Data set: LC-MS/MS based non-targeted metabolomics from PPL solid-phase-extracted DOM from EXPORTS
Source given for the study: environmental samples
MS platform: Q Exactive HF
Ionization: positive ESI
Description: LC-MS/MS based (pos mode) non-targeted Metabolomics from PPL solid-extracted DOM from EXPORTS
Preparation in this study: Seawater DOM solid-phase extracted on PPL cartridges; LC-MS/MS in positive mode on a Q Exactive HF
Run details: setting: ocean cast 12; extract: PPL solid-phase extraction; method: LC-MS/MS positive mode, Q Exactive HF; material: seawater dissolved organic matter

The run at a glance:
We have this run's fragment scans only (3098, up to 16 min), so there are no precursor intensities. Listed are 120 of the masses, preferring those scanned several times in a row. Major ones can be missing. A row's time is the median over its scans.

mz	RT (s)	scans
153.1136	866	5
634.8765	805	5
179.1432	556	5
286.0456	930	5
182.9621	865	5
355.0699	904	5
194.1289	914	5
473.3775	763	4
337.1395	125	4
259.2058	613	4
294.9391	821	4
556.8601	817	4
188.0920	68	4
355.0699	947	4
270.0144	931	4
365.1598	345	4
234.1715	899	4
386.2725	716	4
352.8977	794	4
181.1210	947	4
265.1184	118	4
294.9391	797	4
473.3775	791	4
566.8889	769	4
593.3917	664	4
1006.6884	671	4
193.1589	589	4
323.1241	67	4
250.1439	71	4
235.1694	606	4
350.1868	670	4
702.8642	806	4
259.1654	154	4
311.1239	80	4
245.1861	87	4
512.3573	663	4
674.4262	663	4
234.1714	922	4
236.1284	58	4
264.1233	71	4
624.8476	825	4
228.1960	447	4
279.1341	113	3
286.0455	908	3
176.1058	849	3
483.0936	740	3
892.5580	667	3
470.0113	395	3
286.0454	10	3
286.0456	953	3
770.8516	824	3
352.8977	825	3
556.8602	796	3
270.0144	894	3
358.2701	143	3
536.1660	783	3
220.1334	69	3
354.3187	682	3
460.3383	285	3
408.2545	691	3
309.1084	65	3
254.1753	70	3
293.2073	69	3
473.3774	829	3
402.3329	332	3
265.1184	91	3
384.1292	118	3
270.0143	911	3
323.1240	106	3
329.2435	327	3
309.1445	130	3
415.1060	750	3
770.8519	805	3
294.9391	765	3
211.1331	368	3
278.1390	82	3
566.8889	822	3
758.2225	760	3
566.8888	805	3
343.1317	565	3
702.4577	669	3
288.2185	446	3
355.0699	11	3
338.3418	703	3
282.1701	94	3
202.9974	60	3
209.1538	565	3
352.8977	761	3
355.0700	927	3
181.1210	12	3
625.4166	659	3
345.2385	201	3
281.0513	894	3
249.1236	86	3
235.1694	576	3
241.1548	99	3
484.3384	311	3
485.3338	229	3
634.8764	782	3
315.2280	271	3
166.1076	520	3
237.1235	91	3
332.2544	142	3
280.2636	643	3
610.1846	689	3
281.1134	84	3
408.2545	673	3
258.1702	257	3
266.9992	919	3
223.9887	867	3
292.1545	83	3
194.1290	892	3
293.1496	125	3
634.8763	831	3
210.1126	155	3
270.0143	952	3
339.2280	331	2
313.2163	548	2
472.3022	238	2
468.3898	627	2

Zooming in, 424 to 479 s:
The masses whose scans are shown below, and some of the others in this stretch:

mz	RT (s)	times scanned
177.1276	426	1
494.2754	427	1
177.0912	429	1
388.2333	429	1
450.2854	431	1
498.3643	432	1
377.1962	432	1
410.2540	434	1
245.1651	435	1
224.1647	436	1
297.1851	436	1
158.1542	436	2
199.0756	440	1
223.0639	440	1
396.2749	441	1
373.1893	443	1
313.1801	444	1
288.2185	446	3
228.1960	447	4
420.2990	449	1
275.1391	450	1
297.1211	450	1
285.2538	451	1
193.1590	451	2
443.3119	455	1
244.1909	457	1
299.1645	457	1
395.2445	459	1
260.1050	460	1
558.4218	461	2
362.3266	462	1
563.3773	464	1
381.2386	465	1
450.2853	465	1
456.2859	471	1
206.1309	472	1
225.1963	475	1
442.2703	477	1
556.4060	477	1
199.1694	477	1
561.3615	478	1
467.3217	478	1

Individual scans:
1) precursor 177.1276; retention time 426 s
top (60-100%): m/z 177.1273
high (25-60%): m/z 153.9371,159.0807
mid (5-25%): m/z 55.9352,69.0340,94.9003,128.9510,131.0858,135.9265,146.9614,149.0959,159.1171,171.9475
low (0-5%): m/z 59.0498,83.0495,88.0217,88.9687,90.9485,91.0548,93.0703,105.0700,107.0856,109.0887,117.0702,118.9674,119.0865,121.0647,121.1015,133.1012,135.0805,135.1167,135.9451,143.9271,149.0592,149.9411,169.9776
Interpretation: Likely formula C12H16O ([M+H]+, ion C12H17O+).

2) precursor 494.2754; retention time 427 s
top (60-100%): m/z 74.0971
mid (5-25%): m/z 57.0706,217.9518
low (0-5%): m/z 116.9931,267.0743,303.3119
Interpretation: Fragments with one fitting formula: 74.0971 C4H12N+, 57.0706 C4H9+. No formula scored well. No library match.

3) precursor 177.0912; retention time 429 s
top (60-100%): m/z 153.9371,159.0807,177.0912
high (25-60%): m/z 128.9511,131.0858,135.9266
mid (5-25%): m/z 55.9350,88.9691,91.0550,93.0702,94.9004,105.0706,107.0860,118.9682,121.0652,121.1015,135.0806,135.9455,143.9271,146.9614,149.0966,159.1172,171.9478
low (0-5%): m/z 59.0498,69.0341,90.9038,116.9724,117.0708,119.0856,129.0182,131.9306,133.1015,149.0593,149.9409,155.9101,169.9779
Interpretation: Likely formula C11H12O2 ([M+H]+, ion C11H13O2+).

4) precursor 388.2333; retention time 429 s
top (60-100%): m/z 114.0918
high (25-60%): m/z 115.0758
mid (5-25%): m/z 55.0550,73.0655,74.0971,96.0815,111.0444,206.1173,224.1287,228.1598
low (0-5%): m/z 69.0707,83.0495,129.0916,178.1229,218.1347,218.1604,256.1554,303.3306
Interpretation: Likely formula C19H33NO7 ([M+H]+, ion C19H34NO7+). Estimated probability 0.88.
Peak assignments:
- 55.0550 C4H7+
- 73.0655 C4H9O+
- 74.0971 C4H12N+
- 96.0815 C6H10N+
- 111.0444 C6H7O2+
- 114.0918 C6H12NO+
- 115.0758 C6H11O2+
- 224.1287 C12H18NO3+
- 228.1598 C12H22NO3+

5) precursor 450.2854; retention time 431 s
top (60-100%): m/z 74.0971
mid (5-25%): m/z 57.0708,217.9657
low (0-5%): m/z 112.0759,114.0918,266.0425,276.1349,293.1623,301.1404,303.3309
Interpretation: Candidate ion formulas, none certain: C25H40NO6+, score 0.51. If C25H40NO6+: peaks explained: 74.0971 C4H12N+, 57.0708 C4H9+. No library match.

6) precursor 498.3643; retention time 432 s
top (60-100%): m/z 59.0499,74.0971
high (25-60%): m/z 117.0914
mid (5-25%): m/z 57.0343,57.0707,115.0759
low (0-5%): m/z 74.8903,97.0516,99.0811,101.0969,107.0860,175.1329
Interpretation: Best ion formula, uncertain: C24H52NO9+. This spectrum alone may not be enough to confirm it. Estimated probability 0.59.
Peak assignments:
- 57.0343 C3H5O+
- 57.0707 C4H9+
- 59.0499 C3H7O+
- 115.0759 C6H11O2+
- 117.0914 C6H13O2+
- 175.1329 C9H19O3+

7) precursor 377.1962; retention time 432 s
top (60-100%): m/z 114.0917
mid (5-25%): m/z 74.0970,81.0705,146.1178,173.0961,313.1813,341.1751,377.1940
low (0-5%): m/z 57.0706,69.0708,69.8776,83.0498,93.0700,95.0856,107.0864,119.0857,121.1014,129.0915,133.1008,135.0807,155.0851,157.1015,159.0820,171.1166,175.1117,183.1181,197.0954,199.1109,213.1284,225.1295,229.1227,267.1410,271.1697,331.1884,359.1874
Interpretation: Best ion formula, uncertain: C21H29O6+. Another ion of the same compound would help confirm this. Much of the strong signal is not assigned to this ion.

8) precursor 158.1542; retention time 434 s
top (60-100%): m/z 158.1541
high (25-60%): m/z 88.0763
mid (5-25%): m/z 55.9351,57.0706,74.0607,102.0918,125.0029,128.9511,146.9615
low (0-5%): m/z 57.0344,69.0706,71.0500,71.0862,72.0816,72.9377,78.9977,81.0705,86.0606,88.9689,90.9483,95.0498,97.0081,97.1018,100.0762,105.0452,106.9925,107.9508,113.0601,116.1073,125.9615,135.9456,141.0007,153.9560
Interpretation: Likely formula C9H19NO ([M+H]+, ion C9H20NO+). A better scan would help confirm this. Estimated probability 0.92.
Ranked candidates for C9H19NO [M+H]+:
- Nonanamide, CCCCCCCCC(N)=O: 37%
- none of these: 63%
Peak assignments:
- 57.0706 C4H9+
- 69.0706 C5H9+ (loss of C4H11NO)
- 71.0500 C4H7O+ (loss of C5H13N)
- 71.0862 C5H11+ (loss of C4H9NO)
- 72.0816 C4H10N+ (loss of C5H10O)
- 74.0607 C3H8NO+ (loss of C6H12)
- 81.0705 C6H9+
- 88.0763 C4H10NO+ (loss of C5H10)
- 102.0918 C5H12NO+ (loss of C4H8)
- 116.1073 C6H14NO+ (loss of C3H6)
- 158.1541 precursor

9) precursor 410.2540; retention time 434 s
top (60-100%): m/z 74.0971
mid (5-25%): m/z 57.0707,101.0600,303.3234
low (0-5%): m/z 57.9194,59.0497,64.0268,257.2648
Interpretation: Best ion formula, uncertain: C22H36NO6+. Estimated probability 0.60.
Ranked candidates for C22H35NO6 [M+H]+:
- CCCCNC(=O)C1OC2OC3(CCCCC3)OC2C2OC3(CCCCC3)OC12: 28%
- none of these: 72%
Peak assignments:
- 57.0707 C4H9+
- 74.0971 C4H12N+
- 101.0600 C5H9O2+

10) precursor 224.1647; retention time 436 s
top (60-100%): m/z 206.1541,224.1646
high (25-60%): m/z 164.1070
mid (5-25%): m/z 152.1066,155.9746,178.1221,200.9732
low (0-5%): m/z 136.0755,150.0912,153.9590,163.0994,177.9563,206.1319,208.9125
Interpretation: Likely formula C13H21NO2 ([M+H]+, ion C13H22NO2+). Estimated probability 0.86.
Peak assignments:
- 150.0912 C9H12NO+ (loss of C4H10O)
- 152.1066 C9H14NO+ (loss of C4H8O)
- 164.1070 C10H14NO+ (loss of C3H8O)
- 206.1541 C13H20NO+ (loss of H2O)
- 224.1646 precursor

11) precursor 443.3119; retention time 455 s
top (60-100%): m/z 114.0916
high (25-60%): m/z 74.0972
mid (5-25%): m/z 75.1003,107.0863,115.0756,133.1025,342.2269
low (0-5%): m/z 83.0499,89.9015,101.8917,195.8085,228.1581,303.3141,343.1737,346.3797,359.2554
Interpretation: Candidate ion formulas, none certain: C23H43N2O6+, score 0.57. Top candidate: [M+H]+ of C23H42N2O6. If C23H43N2O6+: assigned ions: 359.2554 C18H35N2O5+, 133.1025 C10H13+, 115.0756 C6H11O2+, 114.0916 C6H12NO+, 107.0863 C8H11+, 83.0499 C5H7O+, 74.0972 C4H12N+. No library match.

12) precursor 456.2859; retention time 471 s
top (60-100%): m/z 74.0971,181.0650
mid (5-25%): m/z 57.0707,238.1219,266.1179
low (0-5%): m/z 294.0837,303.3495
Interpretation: Candidate ion formulas, none certain: C26H38N3O4+, score 0.65. Top candidate: [M+H]+ of C26H37N3O4. If C26H38N3O4+: assigned ions: 266.1179 C17H16NO2+, 181.0650 C13H9O+, 74.0971 C4H12N+, 57.0707 C4H9+. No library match.

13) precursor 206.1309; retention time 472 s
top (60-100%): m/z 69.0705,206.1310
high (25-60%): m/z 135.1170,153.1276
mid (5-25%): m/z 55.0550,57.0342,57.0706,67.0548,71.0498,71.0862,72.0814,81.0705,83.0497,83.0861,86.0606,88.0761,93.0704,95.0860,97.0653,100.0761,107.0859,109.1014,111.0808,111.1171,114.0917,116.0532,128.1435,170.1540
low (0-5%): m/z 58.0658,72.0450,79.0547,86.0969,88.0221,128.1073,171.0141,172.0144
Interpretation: Mass differences fit HCl to 170.1540. Fragments with one fitting formula: 153.1276 C10H17O+, 135.1170 C10H15+, 128.1435 C8H18N+, 114.0917 C6H12NO+, 111.1171 C8H15+, 111.0808 C7H11O+, 109.1014 C8H13+, 107.0859 C8H11+, 100.0761 C5H10NO+, 97.0653 C6H9O+, 95.0860 C7H11+, 93.0704 C7H9+, 88.0761 C4H10NO+, 86.0606 C4H8NO+, 83.0861 C6H11+, 83.0497 C5H7O+, 81.0705 C6H9+, 72.0814 C4H10N+, 71.0862 C5H11+, 71.0498 C4H7O+, 69.0705 C5H9+, 67.0548 C5H7+, 57.0342 C3H5O+. No formula scored well. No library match.

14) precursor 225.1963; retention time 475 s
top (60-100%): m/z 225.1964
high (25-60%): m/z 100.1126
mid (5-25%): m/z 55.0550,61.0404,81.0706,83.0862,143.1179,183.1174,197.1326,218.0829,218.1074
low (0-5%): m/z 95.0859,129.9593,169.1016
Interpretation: [M+H]+ of C13H24N2O, probably Dicyclohexylurea, O=C(NC1CCCCC1)NC1CCCCC1. Estimated probability 0.90. Class: Organic carbonic acids and derivatives.
Ranked candidates for C13H24N2O [M+H]+:
- Dicyclohexylurea, O=C(NC1CCCCC1)NC1CCCCC1: 90%
- none of these: 10%
Peak assignments:
- 55.0550 C4H7+
- 81.0706 C6H9+
- 83.0862 C6H11+
- 95.0859 C7H11+
- 100.1126 C6H14N+
- 143.1179 C7H15N2O+ (loss of C6H10)
- 225.1964 precursor

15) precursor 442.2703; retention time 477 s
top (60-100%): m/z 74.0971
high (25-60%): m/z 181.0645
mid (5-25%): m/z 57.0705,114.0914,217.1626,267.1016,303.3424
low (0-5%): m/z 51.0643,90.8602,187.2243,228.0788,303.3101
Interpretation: Candidate ion formulas, none certain: C25H36N3O4+, score 0.73. Top candidate: [M+H]+ of C25H35N3O4. If C25H36N3O4+: assigned product ions: 114.0914 C6H12NO+, 74.0971 C4H12N+, 57.0705 C4H9+. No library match.

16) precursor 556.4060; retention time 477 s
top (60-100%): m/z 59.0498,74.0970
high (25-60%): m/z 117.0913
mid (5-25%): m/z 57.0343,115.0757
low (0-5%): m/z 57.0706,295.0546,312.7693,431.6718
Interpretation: Candidate ion formulas, none certain: C27H58NO10+, score 0.69. If C27H58NO10+: assigned ions: 117.0913 C6H13O2+, 115.0757 C6H11O2+, 59.0498 C3H7O+, 57.0706 C4H9+, 57.0343 C3H5O+. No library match.

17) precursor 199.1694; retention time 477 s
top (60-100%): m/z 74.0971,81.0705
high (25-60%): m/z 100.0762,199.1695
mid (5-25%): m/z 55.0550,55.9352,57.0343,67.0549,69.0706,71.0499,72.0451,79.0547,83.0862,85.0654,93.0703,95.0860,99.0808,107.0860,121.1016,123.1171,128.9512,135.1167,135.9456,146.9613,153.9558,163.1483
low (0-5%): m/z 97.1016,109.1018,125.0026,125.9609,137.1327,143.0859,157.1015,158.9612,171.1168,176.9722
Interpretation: Composition C12H23O2+; not identified further. Estimated probability 1.00.
Peak assignments:
- 55.0550 C4H7+
- 57.0343 C3H5O+
- 67.0549 C5H7+
- 69.0706 C5H9+
- 71.0499 C4H7O+
- 79.0547 C6H7+
- 81.0705 C6H9+
- 83.0862 C6H11+
- 85.0654 C5H9O+
- 93.0703 C7H9+
- 95.0860 C7H11+
- 99.0808 C6H11O+
- 107.0860 C8H11+
- 121.1016 C9H13+
- 123.1171 C9H15+ (loss of C3H8O2)
- 135.1167 C10H15+
- 163.1483 C12H19+ (loss of 2 H2O)
- 199.1695 precursor

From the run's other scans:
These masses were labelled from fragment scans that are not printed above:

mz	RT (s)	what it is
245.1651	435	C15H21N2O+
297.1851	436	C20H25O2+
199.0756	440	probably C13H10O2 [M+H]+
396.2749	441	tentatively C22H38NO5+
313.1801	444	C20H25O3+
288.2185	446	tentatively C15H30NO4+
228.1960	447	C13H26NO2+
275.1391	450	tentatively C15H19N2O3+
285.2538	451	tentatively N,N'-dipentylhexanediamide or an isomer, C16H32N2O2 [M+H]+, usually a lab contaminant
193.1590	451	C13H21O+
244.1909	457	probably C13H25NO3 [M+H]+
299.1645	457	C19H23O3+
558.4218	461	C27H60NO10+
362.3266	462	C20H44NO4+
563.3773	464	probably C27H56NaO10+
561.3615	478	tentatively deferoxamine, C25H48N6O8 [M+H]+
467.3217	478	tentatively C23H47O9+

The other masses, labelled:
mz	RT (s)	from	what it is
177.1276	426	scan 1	probably C12H16O [M+H]+
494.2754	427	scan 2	unlabelled
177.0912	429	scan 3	probably C11H12O2 [M+H]+
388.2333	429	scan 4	probably C19H33NO7 [M+H]+
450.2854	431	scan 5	unlabelled
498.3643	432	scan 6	tentatively C24H52NO9+
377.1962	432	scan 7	tentatively C21H29O6+ (the spectrum may be mixed)
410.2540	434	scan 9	tentatively C22H36NO6+
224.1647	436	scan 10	probably C13H21NO2 [M+H]+
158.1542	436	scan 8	probably C9H19NO [M+H]+
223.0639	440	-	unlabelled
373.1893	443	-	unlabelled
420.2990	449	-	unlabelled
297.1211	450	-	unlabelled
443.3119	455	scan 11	unlabelled
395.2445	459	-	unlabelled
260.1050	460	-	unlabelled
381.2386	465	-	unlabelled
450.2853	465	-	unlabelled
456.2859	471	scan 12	unlabelled
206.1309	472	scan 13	unlabelled
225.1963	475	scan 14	likely Dicyclohexylurea, C13H24N2O [M+H]+, usually a lab contaminant
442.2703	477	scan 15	unlabelled
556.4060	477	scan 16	unlabelled
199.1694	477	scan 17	C12H23O2+